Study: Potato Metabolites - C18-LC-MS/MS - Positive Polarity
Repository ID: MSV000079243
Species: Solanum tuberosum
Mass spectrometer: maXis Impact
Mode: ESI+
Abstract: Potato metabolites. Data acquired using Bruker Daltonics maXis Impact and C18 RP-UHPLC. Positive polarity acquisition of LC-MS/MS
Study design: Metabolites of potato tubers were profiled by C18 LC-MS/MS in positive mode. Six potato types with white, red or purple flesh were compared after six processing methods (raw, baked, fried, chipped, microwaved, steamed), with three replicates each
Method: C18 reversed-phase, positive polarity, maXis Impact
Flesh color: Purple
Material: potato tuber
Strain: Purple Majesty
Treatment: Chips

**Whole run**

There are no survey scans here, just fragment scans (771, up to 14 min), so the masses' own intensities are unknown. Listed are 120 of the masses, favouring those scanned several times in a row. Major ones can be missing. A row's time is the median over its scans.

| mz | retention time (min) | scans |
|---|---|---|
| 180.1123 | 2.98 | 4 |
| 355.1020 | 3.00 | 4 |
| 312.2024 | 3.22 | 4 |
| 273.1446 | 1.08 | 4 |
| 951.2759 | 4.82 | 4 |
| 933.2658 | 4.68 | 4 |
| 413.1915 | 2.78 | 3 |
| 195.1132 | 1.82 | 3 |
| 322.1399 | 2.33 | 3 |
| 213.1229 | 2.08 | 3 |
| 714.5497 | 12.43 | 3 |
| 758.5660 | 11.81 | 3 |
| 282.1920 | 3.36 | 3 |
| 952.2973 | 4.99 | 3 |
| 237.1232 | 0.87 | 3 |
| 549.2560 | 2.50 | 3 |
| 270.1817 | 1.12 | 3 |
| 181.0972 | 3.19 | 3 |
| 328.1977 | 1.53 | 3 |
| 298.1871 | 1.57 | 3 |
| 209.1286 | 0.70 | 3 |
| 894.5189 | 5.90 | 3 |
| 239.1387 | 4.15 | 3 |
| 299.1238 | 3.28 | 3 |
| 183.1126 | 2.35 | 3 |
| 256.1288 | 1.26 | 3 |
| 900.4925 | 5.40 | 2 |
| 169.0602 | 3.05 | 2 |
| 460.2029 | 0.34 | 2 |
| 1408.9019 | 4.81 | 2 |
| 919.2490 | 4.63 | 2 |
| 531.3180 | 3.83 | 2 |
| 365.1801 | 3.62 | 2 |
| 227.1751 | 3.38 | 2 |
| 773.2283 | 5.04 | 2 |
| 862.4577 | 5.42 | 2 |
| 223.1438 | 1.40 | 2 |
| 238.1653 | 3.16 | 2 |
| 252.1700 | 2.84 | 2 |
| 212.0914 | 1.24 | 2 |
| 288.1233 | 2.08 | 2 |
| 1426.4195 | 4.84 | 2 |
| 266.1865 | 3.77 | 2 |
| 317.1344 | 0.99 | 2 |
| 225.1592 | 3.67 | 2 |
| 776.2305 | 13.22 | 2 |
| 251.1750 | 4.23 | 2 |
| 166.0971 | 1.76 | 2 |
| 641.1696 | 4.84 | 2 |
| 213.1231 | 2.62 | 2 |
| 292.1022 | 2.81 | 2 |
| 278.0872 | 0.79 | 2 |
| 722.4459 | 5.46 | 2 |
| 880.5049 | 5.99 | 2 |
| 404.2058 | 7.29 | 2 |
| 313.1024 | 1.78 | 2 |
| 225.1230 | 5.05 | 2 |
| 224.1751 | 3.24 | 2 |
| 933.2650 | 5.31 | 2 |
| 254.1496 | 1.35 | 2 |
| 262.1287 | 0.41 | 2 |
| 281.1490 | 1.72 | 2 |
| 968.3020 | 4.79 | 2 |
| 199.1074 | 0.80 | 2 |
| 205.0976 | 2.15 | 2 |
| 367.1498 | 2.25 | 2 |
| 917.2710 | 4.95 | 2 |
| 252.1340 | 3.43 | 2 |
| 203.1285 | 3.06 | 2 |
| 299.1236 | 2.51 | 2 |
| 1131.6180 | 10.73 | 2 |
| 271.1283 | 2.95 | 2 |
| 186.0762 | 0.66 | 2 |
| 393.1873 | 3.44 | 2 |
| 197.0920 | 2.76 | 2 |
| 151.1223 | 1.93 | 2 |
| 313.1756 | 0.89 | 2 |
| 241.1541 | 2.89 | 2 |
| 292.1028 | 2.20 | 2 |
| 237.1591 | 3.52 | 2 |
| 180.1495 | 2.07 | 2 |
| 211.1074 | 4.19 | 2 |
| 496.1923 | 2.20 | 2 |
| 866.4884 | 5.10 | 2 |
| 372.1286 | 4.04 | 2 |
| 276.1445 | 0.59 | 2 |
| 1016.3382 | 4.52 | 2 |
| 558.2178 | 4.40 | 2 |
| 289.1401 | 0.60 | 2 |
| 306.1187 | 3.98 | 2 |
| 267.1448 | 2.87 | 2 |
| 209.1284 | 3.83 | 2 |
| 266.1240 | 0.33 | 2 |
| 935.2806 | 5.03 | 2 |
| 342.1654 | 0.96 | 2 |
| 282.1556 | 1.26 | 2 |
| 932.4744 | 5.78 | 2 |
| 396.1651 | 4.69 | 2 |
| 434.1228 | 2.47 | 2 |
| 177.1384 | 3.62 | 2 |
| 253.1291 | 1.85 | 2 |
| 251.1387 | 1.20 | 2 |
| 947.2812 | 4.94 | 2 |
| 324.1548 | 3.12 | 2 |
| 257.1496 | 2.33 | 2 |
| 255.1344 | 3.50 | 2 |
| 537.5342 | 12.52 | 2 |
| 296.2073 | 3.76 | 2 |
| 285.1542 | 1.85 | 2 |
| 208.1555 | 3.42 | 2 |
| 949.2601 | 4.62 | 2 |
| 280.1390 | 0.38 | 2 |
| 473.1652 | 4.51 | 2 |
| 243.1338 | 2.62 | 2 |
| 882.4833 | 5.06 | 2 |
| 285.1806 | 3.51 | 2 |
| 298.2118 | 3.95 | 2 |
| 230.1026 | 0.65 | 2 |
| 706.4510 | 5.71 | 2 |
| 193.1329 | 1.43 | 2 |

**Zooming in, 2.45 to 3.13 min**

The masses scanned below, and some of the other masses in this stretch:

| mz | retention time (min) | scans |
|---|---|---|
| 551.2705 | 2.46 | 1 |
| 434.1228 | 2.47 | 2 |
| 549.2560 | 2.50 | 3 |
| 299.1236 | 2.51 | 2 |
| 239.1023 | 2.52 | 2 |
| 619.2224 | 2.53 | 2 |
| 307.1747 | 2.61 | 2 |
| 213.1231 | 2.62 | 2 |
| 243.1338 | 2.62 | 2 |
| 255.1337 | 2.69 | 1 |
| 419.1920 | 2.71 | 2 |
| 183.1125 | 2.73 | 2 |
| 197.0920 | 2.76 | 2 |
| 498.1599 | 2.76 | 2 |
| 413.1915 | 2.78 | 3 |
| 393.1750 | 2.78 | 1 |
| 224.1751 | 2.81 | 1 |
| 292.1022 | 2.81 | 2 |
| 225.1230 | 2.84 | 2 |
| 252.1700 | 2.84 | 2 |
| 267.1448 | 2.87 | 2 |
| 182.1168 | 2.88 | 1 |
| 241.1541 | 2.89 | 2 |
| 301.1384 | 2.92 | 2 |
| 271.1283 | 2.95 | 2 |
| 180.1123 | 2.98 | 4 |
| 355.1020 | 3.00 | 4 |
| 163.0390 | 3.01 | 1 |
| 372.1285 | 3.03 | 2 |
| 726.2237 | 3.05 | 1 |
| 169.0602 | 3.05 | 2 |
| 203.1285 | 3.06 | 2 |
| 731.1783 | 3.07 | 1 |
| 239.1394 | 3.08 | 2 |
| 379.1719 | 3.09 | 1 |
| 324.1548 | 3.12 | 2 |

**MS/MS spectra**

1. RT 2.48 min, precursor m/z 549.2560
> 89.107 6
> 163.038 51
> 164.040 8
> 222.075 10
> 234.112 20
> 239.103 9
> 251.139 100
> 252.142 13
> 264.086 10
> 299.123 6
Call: Likely formula C26H36N4O9 ([M+H]+, ion C26H37N4O9+).
Assigned peaks:
  89.107 C4H13N2+
  163.038 C9H7O3+
  222.075 C11H12NO4+
  234.112 C13H16NO3+
  239.103 C11H15N2O4+
  251.139 C13H19N2O3+
  264.086 C13H14NO5+
  299.123 C13H19N2O6+

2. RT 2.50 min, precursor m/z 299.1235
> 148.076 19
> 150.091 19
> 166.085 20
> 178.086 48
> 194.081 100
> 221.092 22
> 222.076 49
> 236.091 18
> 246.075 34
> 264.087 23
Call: Tentative composition C13H19N2O6+.
Assigned peaks:
  148.076 C9H10NO+
  150.091 C9H12NO+
  166.085 C9H12NO2+
  178.086 C10H12NO2+
  194.081 C10H12NO3+
  221.092 C11H13N2O3+ loss of C2H6O3
  222.076 C11H12NO4+ loss of C2H7NO2
  236.091 C12H14NO4+ loss of CH5NO2
  246.075 C13H12NO4+ loss of 2 H2O + NH3
  264.087 C13H14NO5+ loss of H2O + NH3

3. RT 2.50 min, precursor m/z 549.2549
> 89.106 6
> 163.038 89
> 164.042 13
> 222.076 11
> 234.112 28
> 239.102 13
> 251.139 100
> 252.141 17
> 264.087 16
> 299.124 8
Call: Likely formula C26H36N4O9 ([M+H]+, ion C26H37N4O9+).
Assigned peaks:
  89.106 C4H13N2+
  163.038 C9H7O3+
  222.076 C11H12NO4+
  234.112 C13H16NO3+
  239.102 C11H15N2O4+
  251.139 C13H19N2O3+
  264.087 C13H14NO5+
  299.124 C13H19N2O6+

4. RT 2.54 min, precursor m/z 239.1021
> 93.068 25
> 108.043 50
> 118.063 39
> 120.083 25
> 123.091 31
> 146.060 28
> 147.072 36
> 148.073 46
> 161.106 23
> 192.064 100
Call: Tentative composition C11H15N2O4+.

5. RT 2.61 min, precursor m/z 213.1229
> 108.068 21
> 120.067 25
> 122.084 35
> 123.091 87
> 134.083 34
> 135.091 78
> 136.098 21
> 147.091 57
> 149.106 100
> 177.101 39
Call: Likely formula C10H16N2O3 ([M+H]+, ion C10H17N2O3+).
Structure candidates for C10H16N2O3 [M+H]+, most likely first:
  4-(5,6-dimethylpyrazin-2-yl)butane-1,2,3-triol, Cc1ncc(CC(O)C(O)CO)nc1C: 13%
  Cc1cnc(C)c(CC(O)C(O)CO)n1 (in silico): 6%
  Cc1cnc(CC(O)C(O)CO)c(C)n1 (in silico): 3%
  not listed: 78%
Assigned peaks:
  108.068 C6H8N2+•
  120.067 C7H8N2+•
  122.084 C7H10N2+•
  123.091 C7H11N2+ loss of C3H6O3
  134.083 C8H10N2+•
  135.091 C8H11N2+ loss of C2H6O3
  136.098 C8H12N2+•
  147.091 C9H11N2+
  149.106 C9H13N2+ loss of CH2O2 + H2O
  177.101 C10H13N2O+ loss of 2 H2O

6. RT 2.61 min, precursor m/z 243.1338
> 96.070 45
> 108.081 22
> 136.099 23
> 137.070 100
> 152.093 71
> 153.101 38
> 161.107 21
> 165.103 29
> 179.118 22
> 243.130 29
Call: Likely formula C11H18N2O4 ([M+H]+, ion C11H19N2O4+).
Assigned peaks:
  108.081 C7H10N+
  136.099 C8H12N2+•
  137.070 C7H9N2O+
  152.093 C8H12N2O+•
  153.101 C8H13N2O+ loss of C3H6O3
  161.107 C10H13N2+
  179.118 C10H15N2O+ loss of CH2O2 + H2O

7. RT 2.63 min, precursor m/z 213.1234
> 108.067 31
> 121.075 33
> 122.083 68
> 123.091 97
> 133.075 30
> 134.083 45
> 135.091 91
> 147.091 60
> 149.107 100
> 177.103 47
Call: Likely formula C10H16N2O3 ([M+H]+, ion C10H17N2O3+).
Structure candidates for C10H16N2O3 [M+H]+, most likely first:
  4-(5,6-dimethylpyrazin-2-yl)butane-1,2,3-triol, Cc1ncc(CC(O)C(O)CO)nc1C: 13%
  Cc1cnc(C)c(CC(O)C(O)CO)n1 (in silico): 6%
  Cc1cnc(CC(O)C(O)CO)c(C)n1 (in silico): 3%
  not listed: 78%
Assigned peaks:
  108.067 C6H8N2+•
  121.075 C7H9N2+ loss of C3H8O3
  122.083 C7H10N2+•
  123.091 C7H11N2+ loss of C3H6O3
  133.075 C8H9N2+
  134.083 C8H10N2+•
  135.091 C8H11N2+ loss of C2H6O3
  147.091 C9H11N2+
  149.107 C9H13N2+ loss of CH2O2 + H2O
  177.103 C10H13N2O+ loss of 2 H2O

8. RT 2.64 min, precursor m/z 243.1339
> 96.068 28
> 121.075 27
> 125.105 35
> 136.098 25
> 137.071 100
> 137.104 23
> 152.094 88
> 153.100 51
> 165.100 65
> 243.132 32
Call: Likely formula C11H18N2O4 ([M+H]+, ion C11H19N2O4+).
Assigned peaks:
  121.075 C7H9N2+
  136.098 C8H12N2+•
  137.071 C7H9N2O+
  152.094 C8H12N2O+•
  243.132 C11H19N2O4+ precursor

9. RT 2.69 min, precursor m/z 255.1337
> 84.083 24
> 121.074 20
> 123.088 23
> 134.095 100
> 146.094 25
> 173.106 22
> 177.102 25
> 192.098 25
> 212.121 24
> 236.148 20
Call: Tentative composition C12H19N2O4+.
Assigned peaks:
  134.095 C9H12N+
  173.106 C11H13N2+
  177.102 C10H13N2O+ loss of C2H6O3

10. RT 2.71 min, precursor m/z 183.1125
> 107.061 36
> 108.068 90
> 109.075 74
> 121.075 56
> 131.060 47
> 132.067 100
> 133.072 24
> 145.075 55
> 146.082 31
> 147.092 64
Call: Likely formula C9H14N2O2 ([M+H]+, ion C9H15N2O2+).
Assigned peaks:
  107.061 C6H7N2+ loss of C3H8O2
  108.068 C6H8N2+•
  109.075 C6H9N2+ loss of C3H6O2
  121.075 C7H9N2+ loss of C2H6O2
  131.060 C8H7N2+
  132.067 C8H8N2+•
  147.092 C9H11N2+ loss of 2 H2O

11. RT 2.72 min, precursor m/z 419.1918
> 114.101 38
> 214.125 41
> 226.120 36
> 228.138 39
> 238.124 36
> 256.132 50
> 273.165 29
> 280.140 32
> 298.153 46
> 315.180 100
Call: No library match. No formula scored well.

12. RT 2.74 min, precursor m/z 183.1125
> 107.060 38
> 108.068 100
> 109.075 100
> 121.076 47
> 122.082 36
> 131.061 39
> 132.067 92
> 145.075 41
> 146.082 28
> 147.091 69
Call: Likely formula C9H14N2O2 ([M+H]+, ion C9H15N2O2+). Likely class: Diazines.
Assigned peaks:
  107.060 C6H7N2+ loss of C3H8O2
  108.068 C6H8N2+•
  109.075 C6H9N2+ loss of C3H6O2
  121.076 C7H9N2+ loss of C2H6O2
  131.061 C8H7N2+
  132.067 C8H8N2+•
  147.091 C9H11N2+ loss of 2 H2O

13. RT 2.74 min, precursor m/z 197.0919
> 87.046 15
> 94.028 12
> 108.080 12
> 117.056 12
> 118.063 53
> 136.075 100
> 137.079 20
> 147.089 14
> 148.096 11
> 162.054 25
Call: Tentative composition C9H13N2O3+. This spectrum alone may not be enough to confirm it.
Assigned peaks:
  94.028 C5H4NO+
  108.080 C7H10N+ loss of C2H3NO3
  117.056 C5H9O3+ loss of C4H4N2
  136.075 C8H10NO+ loss of CH3NO2
  162.054 C9H8NO2+ loss of H2O + NH3

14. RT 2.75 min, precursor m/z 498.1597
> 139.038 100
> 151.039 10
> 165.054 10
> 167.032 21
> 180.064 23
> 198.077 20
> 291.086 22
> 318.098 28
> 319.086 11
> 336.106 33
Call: Likely formula C22H27NO12 ([M+H]+, ion C22H28NO12+).
Assigned peaks:
  139.038 C7H7O3+
  151.039 C8H7O3+
  165.054 C9H9O3+
  180.064 C9H10NO3+
  291.086 C15H15O6+
  318.098 C16H16NO6+
  319.086 C9H19O12+
  336.106 C16H18NO7+

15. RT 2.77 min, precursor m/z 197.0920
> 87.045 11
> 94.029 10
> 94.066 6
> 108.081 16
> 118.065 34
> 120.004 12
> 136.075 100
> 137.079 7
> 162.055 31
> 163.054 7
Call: Composition C9H13N2O3+; not identified further.
Assigned peaks:
  94.029 C5H4NO+
  94.066 C6H8N+
  108.081 C7H10N+ loss of C2H3NO3
  118.065 C8H8N+ loss of CH5NO3
  136.075 C8H10NO+ loss of CH3NO2
  162.055 C9H8NO2+ loss of H2O + NH3

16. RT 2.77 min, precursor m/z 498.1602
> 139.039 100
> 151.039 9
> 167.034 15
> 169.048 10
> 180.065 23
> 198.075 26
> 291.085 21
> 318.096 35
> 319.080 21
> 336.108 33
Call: Likely formula C22H27NO12 ([M+H]+, ion C22H28NO12+).
Assigned peaks:
  139.039 C7H7O3+
  151.039 C8H7O3+
  167.034 C8H7O4+
  169.048 C8H9O4+
  180.065 C9H10NO3+
  198.075 C9H12NO4+
  291.085 C15H15O6+
  318.096 C16H16NO6+
  319.080 C16H15O7+
  336.108 C16H18NO7+

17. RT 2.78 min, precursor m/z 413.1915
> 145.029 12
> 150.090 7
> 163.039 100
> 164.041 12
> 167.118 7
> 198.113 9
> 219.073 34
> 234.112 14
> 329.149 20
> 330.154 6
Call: Likely formula C19H28N2O8 ([M+H]+, ion C19H29N2O8+).
Structure candidates for C19H28N2O8 [M+H]+, most likely first:
  O=C(C=Cc1ccc(O)c(O)c1)NCCCCNCC(=O)C(O)C(O)C(O)CO (in silico): 18%
  not listed: 82%
Assigned peaks:
  145.029 C9H5O2+
  163.039 C9H7O3+
  167.118 C9H15N2O+
  198.113 C10H16NO3+
  234.112 C13H16NO3+
  329.149 C18H21N2O4+

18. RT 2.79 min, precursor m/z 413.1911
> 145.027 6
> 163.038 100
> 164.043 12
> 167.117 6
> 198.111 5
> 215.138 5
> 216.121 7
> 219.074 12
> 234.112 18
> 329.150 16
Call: Likely formula C19H28N2O8 ([M+H]+, ion C19H29N2O8+).
Structure candidates for C19H28N2O8 [M+H]+, most likely first:
  O=C(C=Cc1ccc(O)c(O)c1)NCCCCNCC(=O)C(O)C(O)C(O)CO (in silico): 18%
  not listed: 82%
Assigned peaks:
  163.038 C9H7O3+
  167.117 C9H15N2O+
  198.111 C10H16NO3+
  215.138 C10H19N2O3+
  234.112 C13H16NO3+
  329.150 C18H21N2O4+

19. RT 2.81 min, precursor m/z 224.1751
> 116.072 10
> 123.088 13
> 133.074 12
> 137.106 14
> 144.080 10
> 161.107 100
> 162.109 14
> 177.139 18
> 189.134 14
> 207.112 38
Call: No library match. No formula scored well.

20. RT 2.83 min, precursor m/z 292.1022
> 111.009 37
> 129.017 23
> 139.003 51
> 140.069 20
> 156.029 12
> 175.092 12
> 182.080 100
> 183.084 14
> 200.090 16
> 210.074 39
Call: Tentative composition C11H18NO8+.
Structure candidates for C11H17NO8 [M+H]+, most likely first:
  neodysiherbaine A, NC(CC1(C(=O)O)CC2OCC(O)C(O)C2O1)C(=O)O: 14%
  not listed: 86%
Assigned peaks:
  129.017 C5H5O4+
  156.029 C6H6NO4+
  182.080 C9H12NO3+
  200.090 C9H14NO4+ loss of C2H4O4

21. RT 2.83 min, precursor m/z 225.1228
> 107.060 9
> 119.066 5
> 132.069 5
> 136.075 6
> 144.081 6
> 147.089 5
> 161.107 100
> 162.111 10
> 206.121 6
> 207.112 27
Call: Likely formula C11H16N2O3 ([M+H]+, ion C11H17N2O3+).
Assigned peaks:
  107.060 C6H7N2+
  136.075 C8H10NO+ loss of C3H7NO2
  144.081 C10H10N+
  161.107 C10H13N2+ loss of CH2O2 + H2O
  207.112 C11H15N2O2+ loss of H2O

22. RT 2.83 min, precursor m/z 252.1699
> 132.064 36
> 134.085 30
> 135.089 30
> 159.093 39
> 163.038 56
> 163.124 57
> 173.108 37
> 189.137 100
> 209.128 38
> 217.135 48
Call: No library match. No formula scored well.

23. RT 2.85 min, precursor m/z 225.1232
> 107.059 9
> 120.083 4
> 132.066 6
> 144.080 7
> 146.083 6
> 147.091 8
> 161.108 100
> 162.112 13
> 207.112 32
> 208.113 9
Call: Likely formula C11H16N2O3 ([M+H]+, ion C11H17N2O3+).
Assigned peaks:
  107.059 C6H7N2+
  132.066 C5H10NO3+ loss of C6H7N
  144.080 C10H10N+
  147.091 C9H11N2+ loss of C2H6O3
  161.108 C10H13N2+ loss of CH2O2 + H2O
  207.112 C11H15N2O2+ loss of H2O

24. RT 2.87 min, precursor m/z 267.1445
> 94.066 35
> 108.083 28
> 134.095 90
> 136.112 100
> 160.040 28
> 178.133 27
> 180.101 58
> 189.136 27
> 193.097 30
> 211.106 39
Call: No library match. Ranked ion formulas (unconfirmed): C12H19N4O3+, score 0.29. Fragments with one fitting formula: 136.112 C9H14N+, 94.066 C6H8N+.

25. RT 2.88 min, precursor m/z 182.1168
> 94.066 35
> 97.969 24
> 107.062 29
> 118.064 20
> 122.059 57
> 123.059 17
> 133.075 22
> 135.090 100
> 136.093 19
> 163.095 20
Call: Likely formula C10H15NO2 ([M+H]+, ion C10H16NO2+). Some main peaks are unassigned, so the spectrum may be mixed.

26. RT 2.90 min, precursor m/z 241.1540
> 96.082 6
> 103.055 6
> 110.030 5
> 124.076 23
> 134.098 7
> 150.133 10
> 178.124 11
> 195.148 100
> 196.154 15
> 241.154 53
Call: Likely formula C12H20N2O3 ([M+H]+, ion C12H21N2O3+).
Assigned peaks:
  96.082 C6H10N+
  103.055 C8H7+
  124.076 C7H10NO+
  195.148 C11H19N2O+ loss of CH2O2
  241.154 C12H21N2O3+ precursor

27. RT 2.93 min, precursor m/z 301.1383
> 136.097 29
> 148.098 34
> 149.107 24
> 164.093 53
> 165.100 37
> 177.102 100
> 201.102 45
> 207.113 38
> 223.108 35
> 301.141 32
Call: Tentative composition C13H21N2O6+. This scan alone may not settle the call.
Assigned peaks:
  136.097 C5H14NO3+
  148.098 C9H12N2+•
  149.107 C9H13N2+
  164.093 C9H12N2O+•
  177.102 C10H13N2O+
  201.102 C12H13N2O+
  207.113 C11H15N2O2+ loss of C2H6O4
  223.108 C11H15N2O3+ loss of C2H6O3
  301.141 C13H21N2O6+ precursor

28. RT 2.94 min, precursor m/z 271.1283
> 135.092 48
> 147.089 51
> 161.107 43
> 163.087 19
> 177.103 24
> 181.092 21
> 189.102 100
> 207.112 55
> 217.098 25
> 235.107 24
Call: Likely formula C12H18N2O5 ([M+H]+, ion C12H19N2O5+).
Assigned peaks:
  135.092 C8H11N2+
  161.107 C10H13N2+
  163.087 C9H11N2O+
  177.103 C10H13N2O+ loss of C2H6O4
  189.102 C11H13N2O+
  207.112 C11H15N2O2+ loss of CH2O2 + H2O
  217.098 C12H13N2O2+ loss of 3 H2O
  235.107 C12H15N2O3+ loss of 2 H2O

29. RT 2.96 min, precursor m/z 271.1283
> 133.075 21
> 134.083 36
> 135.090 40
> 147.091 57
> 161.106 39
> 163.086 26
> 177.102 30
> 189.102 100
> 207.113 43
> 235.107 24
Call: Likely formula C12H18N2O5 ([M+H]+, ion C12H19N2O5+).
Assigned peaks:
  133.075 C8H9N2+
  134.083 C8H10N2+•
  147.091 C9H11N2+
  161.106 C10H13N2+
  163.086 C9H11N2O+
  177.102 C10H13N2O+ loss of C2H6O4
  189.102 C11H13N2O+
  207.113 C11H15N2O2+ loss of CH2O2 + H2O
  235.107 C12H15N2O3+ loss of 2 H2O

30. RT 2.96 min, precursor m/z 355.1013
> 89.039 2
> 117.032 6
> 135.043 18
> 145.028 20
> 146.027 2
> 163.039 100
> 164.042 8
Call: [M+H]+, C16H18O9, O=C(C=Cc1ccc(O)c(O)c1)OC1CC(O)(C(=O)O)CC(O)C1O, Chlorogenic Acid [level 2] Could also be Cryptochlorogenic acid (O=C(C=Cc1ccc(O)c(O)c1)OC1C(O)CC(O)(C(=O)O)CC1O).
Assigned peaks:
  89.039 C7H5+
  117.032 C8H5O+
  135.043 C8H7O2+
  145.028 C9H5O2+
  163.039 C9H7O3+

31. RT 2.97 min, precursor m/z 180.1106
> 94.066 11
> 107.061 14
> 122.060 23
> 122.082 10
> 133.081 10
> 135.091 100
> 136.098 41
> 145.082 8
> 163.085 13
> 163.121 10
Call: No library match. No formula scored well. Fragments with one fitting formula: 135.091 C8H11N2+, 122.082 C4H12NO3+.

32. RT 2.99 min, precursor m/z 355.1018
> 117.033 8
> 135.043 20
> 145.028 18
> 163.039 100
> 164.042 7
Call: Level 2: Chlorogenic Acid | C16H18O9 | [M+H]+ | C(=O)(C=Cc1ccc(O)c(O)c1)OC1CC(O)(C(=O)O)CC(O)C1O The spectrum does not separate it from Cryptochlorogenic acid (O=C(C=Cc1ccc(O)c(O)c1)OC1C(O)CC(O)(C(=O)O)CC1O).
Assigned peaks:
  117.033 C8H5O+
  135.043 C8H7O2+
  145.028 C9H5O2+
  163.039 C9H7O3+

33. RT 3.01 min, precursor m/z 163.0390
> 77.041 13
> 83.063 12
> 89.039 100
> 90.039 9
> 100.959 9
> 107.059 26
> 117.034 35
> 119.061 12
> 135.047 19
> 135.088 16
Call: Composition C9H7O3+; not identified further. May be an in-source fragment.
Assigned peaks:
  89.039 C7H5+ loss of C2H2O3
  117.034 C8H5O+ loss of CH2O2

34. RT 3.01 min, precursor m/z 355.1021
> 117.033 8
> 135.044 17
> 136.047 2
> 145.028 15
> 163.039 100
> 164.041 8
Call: C16H18O9, seen as [M+H]+. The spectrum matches Chlorogenic Acid, O=C(C=Cc1ccc(O)c(O)c1)OC1CC(O)(C(=O)O)CC(O)C1O (MSI level 2). The isomer Cryptochlorogenic acid (O=C(C=Cc1ccc(O)c(O)c1)OC1C(O)CC(O)(C(=O)O)CC1O) fits about as well.
Assigned peaks:
  117.033 C8H5O+
  135.044 C8H7O2+
  145.028 C9H5O2+
  163.039 C9H7O3+

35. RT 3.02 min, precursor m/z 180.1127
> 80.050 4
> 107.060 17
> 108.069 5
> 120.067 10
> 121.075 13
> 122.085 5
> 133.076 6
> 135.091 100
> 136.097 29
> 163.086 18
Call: Likely formula C9H13N3O ([M+H]+, ion C9H14N3O+).
Assigned peaks:
  80.050 C5H6N+
  107.060 C6H7N2+ loss of C3H7NO
  121.075 C7H9N2+ loss of C2H5NO
  133.076 C8H9N2+ loss of CH5NO
  135.091 C8H11N2+ loss of CH3NO
  163.086 C9H11N2O+ loss of NH3

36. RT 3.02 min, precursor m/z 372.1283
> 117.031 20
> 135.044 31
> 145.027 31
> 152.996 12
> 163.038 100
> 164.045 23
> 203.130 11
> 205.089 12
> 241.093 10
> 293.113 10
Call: Elutes with scan 30, and the two masses fit one molecule, C16H18O9, as [M+H]+ there and [M+NH4]+ here. That would make the ion C16H22NO9+.
Assigned peaks:
  135.044 C8H7O2+
  145.027 C9H5O2+
  163.038 C9H7O3+
  203.130 C13H17NO+•
  205.089 C15H11N+•
  241.093 C8H17O8+

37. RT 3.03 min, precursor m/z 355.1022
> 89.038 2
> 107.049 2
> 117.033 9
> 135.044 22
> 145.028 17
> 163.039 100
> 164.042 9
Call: Putatively Chlorogenic Acid (C16H18O9, [M+H]+): O=C(C=Cc1ccc(O)c(O)c1)OC1CC(O)(C(=O)O)CC(O)C1O Could also be Cryptochlorogenic acid (O=C(C=Cc1ccc(O)c(O)c1)OC1C(O)CC(O)(C(=O)O)CC1O).
Assigned peaks:
  89.038 C7H5+
  107.049 C7H7O+
  117.033 C8H5O+
  135.044 C8H7O2+
  145.028 C9H5O2+
  163.039 C9H7O3+

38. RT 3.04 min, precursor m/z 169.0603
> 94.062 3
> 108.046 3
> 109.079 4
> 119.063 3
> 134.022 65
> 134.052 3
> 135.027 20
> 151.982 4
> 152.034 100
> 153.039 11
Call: Tentative composition C7H9N2O3+. This spectrum alone may not be enough to confirm it.
Structure candidates, most likely first:
  NNc1c(O)cccc1C(=O)O as [M+H]+ (in silico): 5%
  5-hydrazinyl-2-hydroxybenzoic acid, NNc1ccc(O)c(C(=O)O)c1 as [M+H]+: 5%
  3-hydrazinyl-2-hydroxybenzoic acid, NNc1cccc(C(=O)O)c1O as [M+H]+: 5%
  3-hydrazinyl-4-hydroxybenzoic acid, NNc1cc(C(=O)O)ccc1O as [M+H]+: 4%
  2-Nitrosobenzoic acid, O=Nc1ccccc1C(=O)O as [M+NH4]+: 4%
  not listed: 77%
Assigned peaks:
  134.022 C7H4NO2+ loss of H2O + NH3
  152.034 C7H6NO3+ loss of NH3

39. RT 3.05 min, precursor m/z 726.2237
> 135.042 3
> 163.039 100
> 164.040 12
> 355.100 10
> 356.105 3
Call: Comes out with scan 30, and together they fit one molecule, C16H18O9, as [M+H]+ there and [2M+NH4]+ here. That would make the ion C32H40NO18+.
Assigned peaks:
  163.039 C9H7O3+
  355.100 C16H19O9+

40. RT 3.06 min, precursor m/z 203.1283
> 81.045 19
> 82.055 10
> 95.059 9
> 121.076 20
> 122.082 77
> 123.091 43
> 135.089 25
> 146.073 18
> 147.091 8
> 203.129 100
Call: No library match. No formula scored well. Fragments with one fitting formula: 123.091 C7H11N2+, 121.076 C7H9N2+, 81.045 C4H5N2+.

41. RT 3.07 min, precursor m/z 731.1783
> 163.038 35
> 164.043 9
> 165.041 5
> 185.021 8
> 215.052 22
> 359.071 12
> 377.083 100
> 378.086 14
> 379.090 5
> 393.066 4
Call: Appears at about the same time as scan 30, and together they fit one molecule, C16H18O9, as [M+H]+ there and [2M+Na]+ here. That would make the ion C32H36NaO18+.
Assigned peaks:
  163.038 C9H7O3+
  185.021 C9H6NaO3+
  215.052 C7H12NaO6+

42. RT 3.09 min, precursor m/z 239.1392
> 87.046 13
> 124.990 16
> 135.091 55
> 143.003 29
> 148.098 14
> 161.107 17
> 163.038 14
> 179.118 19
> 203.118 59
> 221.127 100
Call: Likely formula C12H18N2O3 ([M+H]+, ion C12H19N2O3+).
Structure candidates for C12H18N2O3 [M+H]+, most likely first:
  N-[3-[bis(2-hydroxyethyl)amino]phenyl]acetamide, CC(=O)Nc1cccc(N(CCO)CCO)c1: 29%
  not listed: 71%
Assigned peaks:
  135.091 C8H11N2+
  148.098 C6H14NO3+ loss of C6H5N
  161.107 C10H13N2+ loss of C2H6O3
  179.118 C10H15N2O+ loss of C2H4O2
  203.118 C12H15N2O+ loss of 2 H2O
  221.127 C12H17N2O2+ loss of H2O

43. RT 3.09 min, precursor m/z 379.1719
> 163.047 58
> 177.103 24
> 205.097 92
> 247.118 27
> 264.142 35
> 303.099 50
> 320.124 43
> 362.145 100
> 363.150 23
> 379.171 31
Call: Likely formula C16H22N6O5 ([M+H]+, ion C16H23N6O5+).
Assigned peaks:
  177.103 C10H13N2O+
  205.097 C11H13N2O2+
  247.118 C12H15N4O2+
  320.124 C15H18N3O5+ loss of CH5N3
  362.145 C16H20N5O5+ loss of NH3
  379.171 C16H23N6O5+ precursor

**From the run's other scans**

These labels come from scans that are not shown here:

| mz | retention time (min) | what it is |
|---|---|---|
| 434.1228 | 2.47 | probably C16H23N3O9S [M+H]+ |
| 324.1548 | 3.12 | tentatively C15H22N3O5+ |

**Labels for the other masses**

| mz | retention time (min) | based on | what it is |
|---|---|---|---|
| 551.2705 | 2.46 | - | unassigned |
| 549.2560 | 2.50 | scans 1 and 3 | probably C26H36N4O9 [M+H]+ |
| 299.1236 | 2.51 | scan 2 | tentatively C13H19N2O6+ |
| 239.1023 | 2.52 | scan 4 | tentatively C11H15N2O4+ |
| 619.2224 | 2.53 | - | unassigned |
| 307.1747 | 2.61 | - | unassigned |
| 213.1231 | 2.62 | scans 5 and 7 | probably C10H16N2O3 [M+H]+ |
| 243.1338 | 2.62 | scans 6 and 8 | probably C11H18N2O4 [M+H]+ |
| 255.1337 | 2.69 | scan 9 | tentatively C12H19N2O4+ |
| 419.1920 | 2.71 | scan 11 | unassigned |
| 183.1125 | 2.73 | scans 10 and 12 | probably C9H14N2O2 [M+H]+ |
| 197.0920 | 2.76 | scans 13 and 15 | tentatively C9H13N2O3+ |
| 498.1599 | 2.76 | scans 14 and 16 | probably C22H27NO12 [M+H]+ |
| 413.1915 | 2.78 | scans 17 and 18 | probably C19H28N2O8 [M+H]+ |
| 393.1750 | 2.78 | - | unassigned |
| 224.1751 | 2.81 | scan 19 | unassigned |
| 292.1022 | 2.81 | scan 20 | tentatively C11H18NO8+ |
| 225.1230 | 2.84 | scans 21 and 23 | probably C11H16N2O3 [M+H]+ |
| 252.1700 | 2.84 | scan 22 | unassigned |
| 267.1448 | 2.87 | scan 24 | unassigned |
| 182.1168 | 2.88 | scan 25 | probably C10H15NO2 [M+H]+ (the spectrum may be mixed) |
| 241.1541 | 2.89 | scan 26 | probably C12H20N2O3 [M+H]+ |
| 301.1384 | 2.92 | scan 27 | tentatively C13H21N2O6+ |
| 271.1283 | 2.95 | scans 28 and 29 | probably C12H18N2O5 [M+H]+ |
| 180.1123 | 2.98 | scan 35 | probably C9H13N3O [M+H]+ |
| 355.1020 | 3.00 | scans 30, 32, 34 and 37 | putatively Chlorogenic Acid or an isomer, C16H18O9 [M+H]+ |
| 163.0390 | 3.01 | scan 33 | C9H7O3+ |
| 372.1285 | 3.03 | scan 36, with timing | probably [M+NH4]+ of the molecule that gives 355.1020 (putatively Chlorogenic Acid or an isomer) |
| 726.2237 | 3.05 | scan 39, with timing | probably [2M+NH4]+ of the molecule that gives 355.1020 (putatively Chlorogenic Acid or an isomer) |
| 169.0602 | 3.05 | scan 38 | tentatively C7H9N2O3+ |
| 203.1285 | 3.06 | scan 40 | unassigned |
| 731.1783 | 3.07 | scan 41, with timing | probably [2M+Na]+ of the molecule that gives 355.1020 (putatively Chlorogenic Acid or an isomer) |
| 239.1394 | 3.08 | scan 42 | probably C12H18N2O3 [M+H]+ |
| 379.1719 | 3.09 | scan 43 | probably C16H22N6O5 [M+H]+ |

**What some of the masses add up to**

- At 3.00 min, 4 masses probably come from one molecule, putatively Chlorogenic Acid or an isomer (C16H18O9): 355.1020 [M+H]+, 372.1285 [M+NH4]+, 731.1783 [2M+Na]+ and 726.2237 [2M+NH4]+.